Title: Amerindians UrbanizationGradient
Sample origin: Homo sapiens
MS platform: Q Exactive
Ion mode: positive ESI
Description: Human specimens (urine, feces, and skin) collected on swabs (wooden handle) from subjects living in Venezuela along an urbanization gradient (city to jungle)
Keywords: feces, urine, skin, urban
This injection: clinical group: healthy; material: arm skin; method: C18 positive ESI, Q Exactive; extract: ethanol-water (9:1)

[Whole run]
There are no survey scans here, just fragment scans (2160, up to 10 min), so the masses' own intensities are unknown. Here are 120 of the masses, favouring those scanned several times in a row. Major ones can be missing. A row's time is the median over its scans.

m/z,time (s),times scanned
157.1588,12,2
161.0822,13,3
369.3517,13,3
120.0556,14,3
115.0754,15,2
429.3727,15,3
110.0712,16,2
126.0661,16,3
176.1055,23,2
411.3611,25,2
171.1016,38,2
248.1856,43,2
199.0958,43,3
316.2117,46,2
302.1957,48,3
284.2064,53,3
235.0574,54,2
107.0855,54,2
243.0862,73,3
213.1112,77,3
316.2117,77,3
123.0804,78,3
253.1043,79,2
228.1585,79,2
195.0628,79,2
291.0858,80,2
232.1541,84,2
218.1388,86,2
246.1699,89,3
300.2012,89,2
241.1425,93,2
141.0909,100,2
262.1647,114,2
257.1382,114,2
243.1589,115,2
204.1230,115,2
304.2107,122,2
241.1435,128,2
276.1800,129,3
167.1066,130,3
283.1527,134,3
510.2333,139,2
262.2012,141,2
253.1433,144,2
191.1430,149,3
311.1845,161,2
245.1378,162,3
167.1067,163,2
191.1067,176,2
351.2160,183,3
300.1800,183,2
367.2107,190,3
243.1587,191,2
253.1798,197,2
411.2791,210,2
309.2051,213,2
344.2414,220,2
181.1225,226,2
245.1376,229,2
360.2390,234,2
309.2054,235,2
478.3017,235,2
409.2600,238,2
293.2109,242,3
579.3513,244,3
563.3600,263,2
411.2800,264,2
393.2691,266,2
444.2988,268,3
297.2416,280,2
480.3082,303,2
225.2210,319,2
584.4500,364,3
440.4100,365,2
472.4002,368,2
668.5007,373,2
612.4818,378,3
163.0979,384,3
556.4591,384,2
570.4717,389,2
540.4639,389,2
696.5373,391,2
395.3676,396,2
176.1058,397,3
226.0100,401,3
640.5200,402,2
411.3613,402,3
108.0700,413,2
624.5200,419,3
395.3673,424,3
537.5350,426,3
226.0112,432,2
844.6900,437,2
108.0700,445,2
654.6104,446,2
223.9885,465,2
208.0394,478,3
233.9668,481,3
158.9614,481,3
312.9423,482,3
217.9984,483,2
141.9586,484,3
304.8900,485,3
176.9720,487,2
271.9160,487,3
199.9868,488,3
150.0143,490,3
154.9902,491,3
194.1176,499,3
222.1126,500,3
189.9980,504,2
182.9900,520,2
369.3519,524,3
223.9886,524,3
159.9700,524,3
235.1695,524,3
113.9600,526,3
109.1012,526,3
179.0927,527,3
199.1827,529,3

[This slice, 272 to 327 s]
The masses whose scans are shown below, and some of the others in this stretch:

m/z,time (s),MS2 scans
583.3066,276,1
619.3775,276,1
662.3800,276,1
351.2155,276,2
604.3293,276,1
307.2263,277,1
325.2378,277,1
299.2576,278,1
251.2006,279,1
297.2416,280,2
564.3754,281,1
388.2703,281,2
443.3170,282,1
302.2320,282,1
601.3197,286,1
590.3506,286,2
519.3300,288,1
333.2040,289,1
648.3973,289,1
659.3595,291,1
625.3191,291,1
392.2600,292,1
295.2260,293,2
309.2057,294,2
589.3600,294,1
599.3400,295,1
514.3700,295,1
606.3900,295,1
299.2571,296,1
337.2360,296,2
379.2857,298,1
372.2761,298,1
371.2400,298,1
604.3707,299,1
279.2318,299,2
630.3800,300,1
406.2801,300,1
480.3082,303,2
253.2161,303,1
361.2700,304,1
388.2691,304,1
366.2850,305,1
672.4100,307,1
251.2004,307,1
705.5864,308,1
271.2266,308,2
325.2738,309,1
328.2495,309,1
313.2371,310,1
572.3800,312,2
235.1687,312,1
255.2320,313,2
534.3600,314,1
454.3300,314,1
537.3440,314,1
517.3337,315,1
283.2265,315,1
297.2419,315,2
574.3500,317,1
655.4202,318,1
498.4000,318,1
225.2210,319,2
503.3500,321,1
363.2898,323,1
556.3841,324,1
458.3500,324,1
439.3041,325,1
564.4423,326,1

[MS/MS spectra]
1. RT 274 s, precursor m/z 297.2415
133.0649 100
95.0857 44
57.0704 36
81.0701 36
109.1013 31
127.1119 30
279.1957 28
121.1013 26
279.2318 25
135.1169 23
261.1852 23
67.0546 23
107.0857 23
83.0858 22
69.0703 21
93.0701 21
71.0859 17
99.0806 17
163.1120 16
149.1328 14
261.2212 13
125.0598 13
The ion is C18H33O3+. A better scan would help confirm this.
Fragment ions:
  279.2318 = C18H31O2+ (loss of H2O)
  261.2212 = C18H29O+ (loss of 2 H2O)
  163.1120 = C11H15O+
  149.1328 = C11H17+
  135.1169 = C10H15+
  133.0649 = C9H9O+
  127.1119 = C8H15O+
  125.0598 = C7H9O2+
  109.1013 = C8H13+
  107.0857 = C8H11+
  99.0806 = C6H11O+
  95.0857 = C7H11+
  93.0701 = C7H9+
  83.0858 = C6H11+
  81.0701 = C6H9+
  71.0859 = C5H11+
  69.0703 = C5H9+
  67.0546 = C5H7+
  57.0704 = C4H9+

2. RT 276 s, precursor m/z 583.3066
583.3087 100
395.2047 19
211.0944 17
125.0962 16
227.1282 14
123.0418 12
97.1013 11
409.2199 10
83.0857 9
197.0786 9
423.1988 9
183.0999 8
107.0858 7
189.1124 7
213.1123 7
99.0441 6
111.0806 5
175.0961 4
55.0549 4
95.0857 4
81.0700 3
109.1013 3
Ion formula probably C28H48NaO11+.
Fragment ions:
  583.3087 = C28H48NaO11+ (precursor)
  423.1988 = C20H32NaO8+
  409.2199 = C20H34NaO7+
  227.1282 = C12H19O4+
  213.1123 = C11H17O4+
  211.0944 = C9H16NaO4+
  197.0786 = C8H14NaO4+
  189.1124 = C9H17O4+
  183.0999 = C8H16NaO3+
  175.0961 = C8H15O4+
  123.0418 = C5H8NaO2+
  111.0806 = C7H11O+
  109.1013 = C8H13+
  107.0858 = C8H11+
  99.0441 = C5H7O2+
  97.1013 = C7H13+
  95.0857 = C7H11+
  83.0857 = C6H11+
  81.0700 = C6H9+
  55.0549 = C4H7+

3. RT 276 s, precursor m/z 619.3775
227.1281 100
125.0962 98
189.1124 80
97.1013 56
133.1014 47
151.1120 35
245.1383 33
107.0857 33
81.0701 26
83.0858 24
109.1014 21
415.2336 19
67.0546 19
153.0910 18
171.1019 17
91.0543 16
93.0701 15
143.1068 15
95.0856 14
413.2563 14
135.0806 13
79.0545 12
Small ions: 109.1014 C8H13+, 107.0857 C8H11+, 97.1013 C7H13+, 95.0856 C7H11+, 93.0701 C7H9+, 91.0543 C7H7+, 83.0858 C6H11+, 81.0701 C6H9+, 79.0545 C6H7+, 67.0546 C5H7+.

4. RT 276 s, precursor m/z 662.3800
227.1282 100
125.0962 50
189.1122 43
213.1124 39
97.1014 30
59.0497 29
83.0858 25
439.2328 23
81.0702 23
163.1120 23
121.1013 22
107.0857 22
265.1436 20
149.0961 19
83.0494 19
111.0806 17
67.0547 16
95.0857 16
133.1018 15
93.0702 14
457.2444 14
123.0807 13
Small ions: 107.0857 C8H11+, 97.1014 C7H13+, 95.0857 C7H11+, 93.0702 C7H9+, 83.0858 C6H11+, 83.0494 C5H7O+, 81.0702 C6H9+, 67.0547 C5H7+, 59.0497 C3H7O+. Tentative formulas, best first: C36H57NO8P+ 0.13.

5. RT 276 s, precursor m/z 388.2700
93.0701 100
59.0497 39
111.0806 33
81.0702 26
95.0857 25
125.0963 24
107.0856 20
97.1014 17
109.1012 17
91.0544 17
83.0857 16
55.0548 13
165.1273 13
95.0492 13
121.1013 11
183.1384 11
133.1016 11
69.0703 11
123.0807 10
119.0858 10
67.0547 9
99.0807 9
Likely formula C20H34O6 ([M+NH4]+, ion C20H38NO6+).
Fragment ions:
  183.1384 = C11H19O2+
  165.1273 = C11H17O+
  119.0858 = C9H11+
  111.0806 = C7H11O+
  109.1012 = C8H13+
  107.0856 = C8H11+
  99.0807 = C6H11O+
  97.1014 = C7H13+
  95.0857 = C7H11+
  95.0492 = C6H7O+
  93.0701 = C7H9+
  91.0544 = C7H7+
  83.0857 = C6H11+
  81.0702 = C6H9+
  69.0703 = C5H9+
  67.0547 = C5H7+
  59.0497 = C3H7O+
  55.0548 = C4H7+

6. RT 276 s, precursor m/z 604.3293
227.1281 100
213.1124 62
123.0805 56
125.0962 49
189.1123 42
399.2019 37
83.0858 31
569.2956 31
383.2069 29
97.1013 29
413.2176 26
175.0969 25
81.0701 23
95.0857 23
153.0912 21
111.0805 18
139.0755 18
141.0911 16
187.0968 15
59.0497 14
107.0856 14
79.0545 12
Small ions: 107.0856 C8H11+, 97.1013 C7H13+, 95.0857 C7H11+, 83.0858 C6H11+, 81.0701 C6H9+, 79.0545 C6H7+, 59.0497 C3H7O+. Tentative formulas, best first: C29H50NO12+ 0.13.

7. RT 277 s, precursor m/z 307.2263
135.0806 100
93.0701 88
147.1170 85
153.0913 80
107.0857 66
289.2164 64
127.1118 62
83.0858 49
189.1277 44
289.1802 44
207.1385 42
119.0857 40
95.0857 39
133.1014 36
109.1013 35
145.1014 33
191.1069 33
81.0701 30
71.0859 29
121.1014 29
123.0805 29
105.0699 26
The ion is C19H31O3+.
Fragment ions:
  289.2164 = C19H29O2+ (loss of H2O)
  207.1385 = C13H19O2+
  191.1069 = C12H15O2+
  189.1277 = C13H17O+
  153.0913 = C9H13O2+
  147.1170 = C11H15+
  145.1014 = C11H13+
  127.1118 = C8H15O+
  119.0857 = C9H11+
  109.1013 = C8H13+
  107.0857 = C8H11+
  105.0699 = C8H9+
  95.0857 = C7H11+
  93.0701 = C7H9+
  83.0858 = C6H11+
  81.0701 = C6H9+
  71.0859 = C5H11+

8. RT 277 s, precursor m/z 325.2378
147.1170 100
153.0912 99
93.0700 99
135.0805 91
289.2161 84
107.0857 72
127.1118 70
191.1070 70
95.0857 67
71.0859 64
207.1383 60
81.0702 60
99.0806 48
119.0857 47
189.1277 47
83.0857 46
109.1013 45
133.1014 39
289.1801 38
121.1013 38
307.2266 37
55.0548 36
Likely formula C19H32O4 ([M+H]+, ion C19H33O4+).
Fragment ions:
  307.2266 = C19H31O3+ (loss of H2O)
  289.2161 = C19H29O2+ (loss of 2 H2O)
  207.1383 = C13H19O2+
  153.0912 = C9H13O2+
  147.1170 = C11H15+
  127.1118 = C8H15O+
  119.0857 = C9H11+
  109.1013 = C8H13+
  107.0857 = C8H11+
  99.0806 = C6H11O+
  95.0857 = C7H11+
  93.0700 = C7H9+
  83.0857 = C6H11+
  81.0702 = C6H9+
  71.0859 = C5H11+
  55.0548 = C4H7+

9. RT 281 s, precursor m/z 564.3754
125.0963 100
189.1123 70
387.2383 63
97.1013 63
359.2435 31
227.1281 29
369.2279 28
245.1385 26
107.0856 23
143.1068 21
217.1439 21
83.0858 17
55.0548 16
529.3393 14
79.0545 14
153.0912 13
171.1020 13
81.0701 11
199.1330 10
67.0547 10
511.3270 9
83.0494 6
Likely formula C28H50O10 ([M+NH4]+, ion C28H54NO10+).
Fragment ions:
  529.3393 = C28H49O9+ (loss of H2O + NH3)
  511.3270 = C28H47O8+ (loss of 2 H2O + NH3)
  387.2383 = C20H35O7+
  359.2435 = C19H35O6+
  245.1385 = C12H21O5+
  227.1281 = C12H19O4+
  217.1439 = C11H21O4+
  199.1330 = C11H19O3+
  189.1123 = C9H17O4+
  171.1020 = C9H15O3+
  153.0912 = C9H13O2+
  143.1068 = C8H15O2+
  107.0856 = C8H11+
  97.1013 = C7H13+
  83.0858 = C6H11+
  83.0494 = C5H7O+
  81.0701 = C6H9+
  79.0545 = C6H7+
  67.0547 = C5H7+
  55.0548 = C4H7+

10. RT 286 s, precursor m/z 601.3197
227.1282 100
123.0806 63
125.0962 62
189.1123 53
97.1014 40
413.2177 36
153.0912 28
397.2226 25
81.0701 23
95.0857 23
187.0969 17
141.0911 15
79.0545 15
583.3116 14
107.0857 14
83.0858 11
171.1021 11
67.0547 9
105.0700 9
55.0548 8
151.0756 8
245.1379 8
Likely formula C30H48O12 ([M+H]+, ion C30H49O12+).
Fragment ions:
  583.3116 = C30H47O11+ (loss of H2O)
  413.2177 = C21H33O8+
  397.2226 = C21H33O7+
  245.1379 = C12H21O5+
  227.1282 = C12H19O4+
  189.1123 = C9H17O4+
  187.0969 = C9H15O4+
  171.1021 = C9H15O3+
  153.0912 = C9H13O2+
  151.0756 = C9H11O2+
  141.0911 = C8H13O2+
  107.0857 = C8H11+
  105.0700 = C8H9+
  97.1014 = C7H13+
  95.0857 = C7H11+
  83.0858 = C6H11+
  81.0701 = C6H9+
  79.0545 = C6H7+
  67.0547 = C5H7+
  55.0548 = C4H7+

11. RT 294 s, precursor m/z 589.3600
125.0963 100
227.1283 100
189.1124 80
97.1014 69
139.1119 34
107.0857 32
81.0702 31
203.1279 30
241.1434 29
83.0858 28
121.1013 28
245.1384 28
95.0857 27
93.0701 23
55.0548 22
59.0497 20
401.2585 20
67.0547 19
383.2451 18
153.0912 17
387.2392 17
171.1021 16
Ion formula probably C30H53O11+.
Fragment ions:
  387.2392 = C20H35O7+
  383.2451 = C21H35O6+
  245.1384 = C12H21O5+
  241.1434 = C13H21O4+
  227.1283 = C12H19O4+
  203.1279 = C10H19O4+
  189.1124 = C9H17O4+
  171.1021 = C9H15O3+
  153.0912 = C9H13O2+
  139.1119 = C9H15O+
  107.0857 = C8H11+
  97.1014 = C7H13+
  95.0857 = C7H11+
  93.0701 = C7H9+
  83.0858 = C6H11+
  81.0702 = C6H9+
  67.0547 = C5H7+
  59.0497 = C3H7O+
  55.0548 = C4H7+

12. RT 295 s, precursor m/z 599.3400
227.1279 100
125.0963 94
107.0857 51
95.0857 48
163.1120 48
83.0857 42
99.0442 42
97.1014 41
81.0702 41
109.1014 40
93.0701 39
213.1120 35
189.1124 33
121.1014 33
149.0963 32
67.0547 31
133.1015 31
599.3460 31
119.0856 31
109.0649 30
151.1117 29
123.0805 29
Small ions: 119.0856 C9H11+, 109.1014 C8H13+, 107.0857 C8H11+, 97.1014 C7H13+, 95.0857 C7H11+, 93.0701 C7H9+, 83.0857 C6H11+, 81.0702 C6H9+, 67.0547 C5H7+. Tentative formulas, best first: C31H51O11+ 0.18.

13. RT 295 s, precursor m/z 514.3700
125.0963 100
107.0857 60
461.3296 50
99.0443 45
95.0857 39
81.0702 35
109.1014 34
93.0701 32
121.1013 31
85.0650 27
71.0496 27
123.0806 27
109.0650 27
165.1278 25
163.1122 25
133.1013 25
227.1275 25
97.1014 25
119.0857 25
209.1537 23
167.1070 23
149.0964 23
Small ions: 165.1278 C11H17O+, 163.1122 C11H15O+, 119.0857 C9H11+, 109.1014 C8H13+, 107.0857 C8H11+, 97.1014 C7H13+, 95.0857 C7H11+, 93.0701 C7H9+, 81.0702 C6H9+, 71.0496 C4H7O+. Tentative formulas, best first: C35H48NO2+ 0.21.

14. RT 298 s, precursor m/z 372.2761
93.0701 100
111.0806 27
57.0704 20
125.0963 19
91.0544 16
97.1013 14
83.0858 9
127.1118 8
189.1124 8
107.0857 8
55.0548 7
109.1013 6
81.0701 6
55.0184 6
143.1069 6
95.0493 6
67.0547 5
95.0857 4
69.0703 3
Ion formula probably C20H38NO5+.
Fragment ions:
  189.1124 = C9H17O4+
  143.1069 = C8H15O2+
  127.1118 = C8H15O+
  111.0806 = C7H11O+
  109.1013 = C8H13+
  107.0857 = C8H11+
  97.1013 = C7H13+
  95.0493 = C6H7O+
  93.0701 = C7H9+
  91.0544 = C7H7+
  83.0858 = C6H11+
  81.0701 = C6H9+
  67.0547 = C5H7+
  57.0704 = C4H9+
  55.0548 = C4H7+
  55.0184 = C3H3O+

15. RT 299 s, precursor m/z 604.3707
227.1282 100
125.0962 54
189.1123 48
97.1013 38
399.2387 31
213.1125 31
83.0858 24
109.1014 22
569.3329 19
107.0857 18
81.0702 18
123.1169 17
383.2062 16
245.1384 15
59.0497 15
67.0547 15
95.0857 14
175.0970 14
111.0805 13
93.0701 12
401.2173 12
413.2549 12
Likely formula C30H50O11 ([M+NH4]+, ion C30H54NO11+). Likely class: Glycerolipids.
Fragment ions:
  569.3329 = C30H49O10+ (loss of H2O + NH3)
  413.2549 = C22H37O7+
  401.2173 = C20H33O8+
  399.2387 = C21H35O7+
  383.2062 = C20H31O7+
  245.1384 = C12H21O5+
  227.1282 = C12H19O4+
  213.1125 = C11H17O4+
  189.1123 = C9H17O4+
  175.0970 = C8H15O4+
  123.1169 = C9H15+
  111.0805 = C7H11O+
  109.1014 = C8H13+
  107.0857 = C8H11+
  97.1013 = C7H13+
  95.0857 = C7H11+
  93.0701 = C7H9+
  83.0858 = C6H11+
  81.0702 = C6H9+
  67.0547 = C5H7+
  59.0497 = C3H7O+

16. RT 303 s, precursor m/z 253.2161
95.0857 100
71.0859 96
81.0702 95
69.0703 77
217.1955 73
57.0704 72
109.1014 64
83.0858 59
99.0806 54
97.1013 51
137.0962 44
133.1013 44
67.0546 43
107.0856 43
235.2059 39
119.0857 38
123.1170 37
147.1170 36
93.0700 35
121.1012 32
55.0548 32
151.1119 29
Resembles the [M+H]+ spectrum of FA 18:1 (m/z 283.2632); the precursor differs by -C2H6. 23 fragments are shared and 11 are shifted. That gives C16H28O2 ([M+H]+). The link is tentative.
Fragment ions:
  235.2059 = C16H27O+ (loss of H2O)
  217.1955 = C16H25+ (loss of 2 H2O)
  137.0962 = C9H13O+
  123.1170 = C9H15+
  119.0857 = C9H11+
  109.1014 = C8H13+
  107.0856 = C8H11+
  99.0806 = C6H11O+
  97.1013 = C7H13+
  95.0857 = C7H11+
  93.0700 = C7H9+
  83.0858 = C6H11+
  81.0702 = C6H9+
  71.0859 = C5H11+
  69.0703 = C5H9+
  67.0546 = C5H7+
  57.0704 = C4H9+
  55.0548 = C4H7+

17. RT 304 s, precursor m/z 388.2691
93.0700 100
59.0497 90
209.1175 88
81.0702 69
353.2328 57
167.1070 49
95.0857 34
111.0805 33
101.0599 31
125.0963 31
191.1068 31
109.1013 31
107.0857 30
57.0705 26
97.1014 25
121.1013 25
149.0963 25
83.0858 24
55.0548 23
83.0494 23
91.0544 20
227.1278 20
Ion formula probably C20H38NO6+.
Fragment ions:
  353.2328 = C20H33O5+ (loss of H2O + NH3)
  227.1278 = C12H19O4+
  209.1175 = C12H17O3+
  191.1068 = C12H15O2+
  167.1070 = C10H15O2+
  111.0805 = C7H11O+
  109.1013 = C8H13+
  107.0857 = C8H11+
  101.0599 = C5H9O2+
  97.1014 = C7H13+
  95.0857 = C7H11+
  93.0700 = C7H9+
  91.0544 = C7H7+
  83.0858 = C6H11+
  83.0494 = C5H7O+
  81.0702 = C6H9+
  59.0497 = C3H7O+
  57.0705 = C4H9+
  55.0548 = C4H7+

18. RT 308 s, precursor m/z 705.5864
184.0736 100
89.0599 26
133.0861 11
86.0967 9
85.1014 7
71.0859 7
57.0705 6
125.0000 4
Fragments are those of a sphingomyelin. Mass fits SM 34:0;O2, C39H81N2O6P, as [M+H]+.
Fragment ions:
  184.0736 = C5H15NO4P+
  125.0000 = C2H6O4P+
  86.0967 = C5H12N+
  85.1014 = C6H13+
  71.0859 = C5H11+
  57.0705 = C4H9+

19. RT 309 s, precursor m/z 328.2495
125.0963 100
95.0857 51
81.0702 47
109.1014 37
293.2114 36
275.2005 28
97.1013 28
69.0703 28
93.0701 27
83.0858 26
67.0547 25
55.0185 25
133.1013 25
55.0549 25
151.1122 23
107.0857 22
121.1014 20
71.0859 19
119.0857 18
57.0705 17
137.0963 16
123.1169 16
Likely formula C18H30O4 ([M+NH4]+, ion C18H34NO4+).
Fragment ions:
  293.2114 = C18H29O3+ (loss of H2O + NH3)
  275.2005 = C18H27O2+ (loss of 2 H2O + NH3)
  151.1122 = C10H15O+
  137.0963 = C9H13O+
  123.1169 = C9H15+
  119.0857 = C9H11+
  109.1014 = C8H13+
  107.0857 = C8H11+
  97.1013 = C7H13+
  95.0857 = C7H11+
  93.0701 = C7H9+
  83.0858 = C6H11+
  81.0702 = C6H9+
  71.0859 = C5H11+
  69.0703 = C5H9+
  67.0547 = C5H7+
  57.0705 = C4H9+
  55.0549 = C4H7+
  55.0185 = C3H3O+

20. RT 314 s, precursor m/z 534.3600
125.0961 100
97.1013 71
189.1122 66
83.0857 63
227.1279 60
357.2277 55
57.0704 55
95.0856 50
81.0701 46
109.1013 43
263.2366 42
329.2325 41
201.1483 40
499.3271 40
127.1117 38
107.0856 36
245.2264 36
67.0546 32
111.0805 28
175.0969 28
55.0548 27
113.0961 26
Likely formula C27H48O9 ([M+NH4]+, ion C27H52NO9+). A better scan would help confirm this.
Fragment ions:
  499.3271 = C27H47O8+ (loss of H2O + NH3)
  357.2277 = C19H33O6+
  329.2325 = C18H33O5+
  263.2366 = C18H31O+
  245.2264 = C18H29+
  227.1279 = C12H19O4+
  201.1483 = C11H21O3+
  189.1122 = C9H17O4+
  175.0969 = C8H15O4+
  127.1117 = C8H15O+
  113.0961 = C7H13O+
  111.0805 = C7H11O+
  109.1013 = C8H13+
  107.0856 = C8H11+
  97.1013 = C7H13+
  95.0856 = C7H11+
  83.0857 = C6H11+
  81.0701 = C6H9+
  67.0546 = C5H7+
  57.0704 = C4H9+
  55.0548 = C4H7+

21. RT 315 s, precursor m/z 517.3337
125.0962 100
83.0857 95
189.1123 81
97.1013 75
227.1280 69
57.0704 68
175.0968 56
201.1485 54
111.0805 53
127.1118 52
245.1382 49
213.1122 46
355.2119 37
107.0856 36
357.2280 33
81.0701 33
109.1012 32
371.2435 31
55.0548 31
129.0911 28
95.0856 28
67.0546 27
Elutes with scan 20, and together they fit one molecule, C27H48O9, as [M+NH4]+ there and [M+H]+ here. The ion is then C27H49O9+.
Fragment ions:
  371.2435 = C20H35O6+
  357.2280 = C19H33O6+
  355.2119 = C19H31O6+
  245.1382 = C12H21O5+
  227.1280 = C12H19O4+
  213.1122 = C11H17O4+
  201.1485 = C11H21O3+
  189.1123 = C9H17O4+
  175.0968 = C8H15O4+
  129.0911 = C7H13O2+
  127.1118 = C8H15O+
  111.0805 = C7H11O+
  109.1012 = C8H13+
  107.0856 = C8H11+
  97.1013 = C7H13+
  95.0856 = C7H11+
  83.0857 = C6H11+
  81.0701 = C6H9+
  67.0546 = C5H7+
  57.0704 = C4H9+
  55.0548 = C4H7+

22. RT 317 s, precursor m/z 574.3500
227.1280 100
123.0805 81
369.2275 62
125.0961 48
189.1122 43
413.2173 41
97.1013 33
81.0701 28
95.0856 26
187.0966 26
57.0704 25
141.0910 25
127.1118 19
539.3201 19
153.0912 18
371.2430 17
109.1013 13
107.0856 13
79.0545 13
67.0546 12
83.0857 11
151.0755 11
Tentative formulas, best first: C29H53NO8P+ 0.53; C31H48N3O7+ 0.11. The first would be C29H52NO8P as [M+H]+. Under C29H53NO8P+: peaks explained: 227.1280 C12H19O4+, 189.1122 C9H17O4+, 187.0966 C9H15O4+, 153.0912 C9H13O2+, 151.0755 C9H11O2+, 141.0910 C8H13O2+, 127.1118 C8H15O+, 109.1013 C8H13+, 107.0856 C8H11+, 97.1013 C7H13+, 95.0856 C7H11+, 83.0857 C6H11+, 81.0701 C6H9+, 79.0545 C6H7+, 67.0546 C5H7+, 57.0704 C4H9+.

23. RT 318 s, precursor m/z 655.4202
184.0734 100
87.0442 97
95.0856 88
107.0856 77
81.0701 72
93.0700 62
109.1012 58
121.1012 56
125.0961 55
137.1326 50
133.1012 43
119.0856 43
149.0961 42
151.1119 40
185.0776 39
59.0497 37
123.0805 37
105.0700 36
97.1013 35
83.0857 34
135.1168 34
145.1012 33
Small ions: 145.1012 C11H13+, 137.1326 C10H17+, 135.1168 C10H15+, 119.0856 C9H11+, 109.1012 C8H13+, 107.0856 C8H11+, 105.0700 C8H9+, 97.1013 C7H13+, 95.0856 C7H11+, 93.0700 C7H9+, 87.0442 C4H7O2+, 83.0857 C6H11+, 81.0701 C6H9+, 59.0497 C3H7O+. Tentative formulas, best first: C39H59O8+ 0.47.

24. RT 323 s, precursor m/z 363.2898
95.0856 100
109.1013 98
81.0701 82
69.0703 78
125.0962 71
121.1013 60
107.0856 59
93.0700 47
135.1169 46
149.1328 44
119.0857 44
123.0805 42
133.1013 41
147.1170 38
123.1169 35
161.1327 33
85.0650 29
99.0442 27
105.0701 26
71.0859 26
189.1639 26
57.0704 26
The ion is C23H39O3+.
Fragment ions:
  189.1639 = C14H21+
  161.1327 = C12H17+
  149.1328 = C11H17+
  147.1170 = C11H15+
  135.1169 = C10H15+
  123.1169 = C9H15+
  119.0857 = C9H11+
  109.1013 = C8H13+
  107.0856 = C8H11+
  105.0701 = C8H9+
  99.0442 = C5H7O2+
  95.0856 = C7H11+
  93.0700 = C7H9+
  85.0650 = C5H9O+
  81.0701 = C6H9+
  71.0859 = C5H11+
  69.0703 = C5H9+
  57.0704 = C4H9+

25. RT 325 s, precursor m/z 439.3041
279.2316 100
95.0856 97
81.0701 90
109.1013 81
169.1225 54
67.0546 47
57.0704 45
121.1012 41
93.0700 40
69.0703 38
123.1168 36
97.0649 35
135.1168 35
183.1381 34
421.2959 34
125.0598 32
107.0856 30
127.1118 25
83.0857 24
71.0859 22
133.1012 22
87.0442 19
Precursor ion composition C25H43O6+; no structure assigned.
Fragment ions:
  421.2959 = C25H41O5+ (loss of H2O)
  279.2316 = C18H31O2+
  183.1381 = C11H19O2+
  169.1225 = C10H17O2+
  135.1168 = C10H15+
  127.1118 = C8H15O+
  125.0598 = C7H9O2+
  123.1168 = C9H15+
  109.1013 = C8H13+
  107.0856 = C8H11+
  97.0649 = C6H9O+
  95.0856 = C7H11+
  93.0700 = C7H9+
  87.0442 = C4H7O2+
  83.0857 = C6H11+
  81.0701 = C6H9+
  71.0859 = C5H11+
  69.0703 = C5H9+
  67.0546 = C5H7+
  57.0704 = C4H9+

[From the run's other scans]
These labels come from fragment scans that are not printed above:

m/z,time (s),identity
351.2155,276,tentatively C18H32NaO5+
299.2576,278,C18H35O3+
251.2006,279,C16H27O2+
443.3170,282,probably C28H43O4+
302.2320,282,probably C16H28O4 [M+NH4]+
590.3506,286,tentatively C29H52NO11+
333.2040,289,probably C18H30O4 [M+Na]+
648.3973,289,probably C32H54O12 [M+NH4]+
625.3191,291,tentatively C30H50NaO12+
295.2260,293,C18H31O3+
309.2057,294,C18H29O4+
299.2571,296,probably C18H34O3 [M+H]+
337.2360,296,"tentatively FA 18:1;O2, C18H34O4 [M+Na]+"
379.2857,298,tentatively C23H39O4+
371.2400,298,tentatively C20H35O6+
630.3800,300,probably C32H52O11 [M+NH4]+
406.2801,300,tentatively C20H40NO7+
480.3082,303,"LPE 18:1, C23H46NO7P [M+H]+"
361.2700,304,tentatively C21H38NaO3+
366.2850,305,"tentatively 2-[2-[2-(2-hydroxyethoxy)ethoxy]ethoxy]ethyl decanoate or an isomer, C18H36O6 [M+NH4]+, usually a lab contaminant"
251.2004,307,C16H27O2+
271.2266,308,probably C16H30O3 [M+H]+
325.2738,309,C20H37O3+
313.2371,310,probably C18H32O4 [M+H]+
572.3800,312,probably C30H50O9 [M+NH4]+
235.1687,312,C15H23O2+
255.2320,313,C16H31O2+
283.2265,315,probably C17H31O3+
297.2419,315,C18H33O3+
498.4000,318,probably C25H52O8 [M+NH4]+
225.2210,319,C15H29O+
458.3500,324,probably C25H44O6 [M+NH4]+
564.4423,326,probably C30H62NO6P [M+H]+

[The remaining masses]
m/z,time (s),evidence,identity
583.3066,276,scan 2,tentatively C28H48NaO11+
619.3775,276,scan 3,unknown
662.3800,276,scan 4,unknown
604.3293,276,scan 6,unknown
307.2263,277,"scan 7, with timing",probably [M+H-H2O]+ of the molecule that gives 325.2378 (C19H32O4)
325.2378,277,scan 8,probably C19H32O4 [M+H]+
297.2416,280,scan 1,probably C18H33O3+
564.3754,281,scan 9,probably C28H50O10 [M+NH4]+
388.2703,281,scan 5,probably C20H34O6 [M+NH4]+
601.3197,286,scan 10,probably C30H48O12 [M+H]+
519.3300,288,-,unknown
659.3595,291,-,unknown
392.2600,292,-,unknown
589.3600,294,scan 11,tentatively C30H53O11+
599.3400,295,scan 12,unknown
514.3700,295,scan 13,unknown
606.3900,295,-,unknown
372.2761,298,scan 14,tentatively C20H38NO5+
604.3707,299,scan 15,probably C30H50O11 [M+NH4]+
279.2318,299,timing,probably [M+H-2H2O]+ of the molecule that gives 337.2360 (tentatively FA 18:1;O2)
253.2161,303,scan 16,probably C16H28O2 [M+H]+
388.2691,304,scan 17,tentatively C20H38NO6+
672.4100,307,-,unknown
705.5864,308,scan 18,"SM 34:0;O2, C39H81N2O6P [M+H]+"
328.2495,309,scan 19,probably C18H30O4 [M+NH4]+
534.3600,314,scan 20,probably C27H48O9 [M+NH4]+
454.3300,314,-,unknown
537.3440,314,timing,probably [M+H-H2O]+ of the molecule that gives 572.3800 (C30H50O9)
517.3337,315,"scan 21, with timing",probably [M+H]+ of the molecule that gives 534.3600 (C27H48O9)
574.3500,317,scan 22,unknown
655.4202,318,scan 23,unknown
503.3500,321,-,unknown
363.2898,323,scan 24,C23H39O3+
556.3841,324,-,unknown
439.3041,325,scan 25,C25H43O6+

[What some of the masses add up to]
- At 277 s, 2 masses probably come from one molecule, C19H32O4: 325.2378 [M+H]+ and 307.2263 [M+H-H2O]+.
- At 296 s, 2 masses probably come from one molecule, tentatively FA 18:1;O2 (C18H34O4): 337.2360 [M+Na]+ and 279.2318 [M+H-2H2O]+.
- At 312 s, 2 masses probably come from one molecule, C30H50O9: 572.3800 [M+NH4]+ and 537.3440 [M+H-H2O]+.
- At 314 s, 2 masses probably come from one molecule, C27H48O9: 534.3600 [M+NH4]+ and 517.3337 [M+H]+.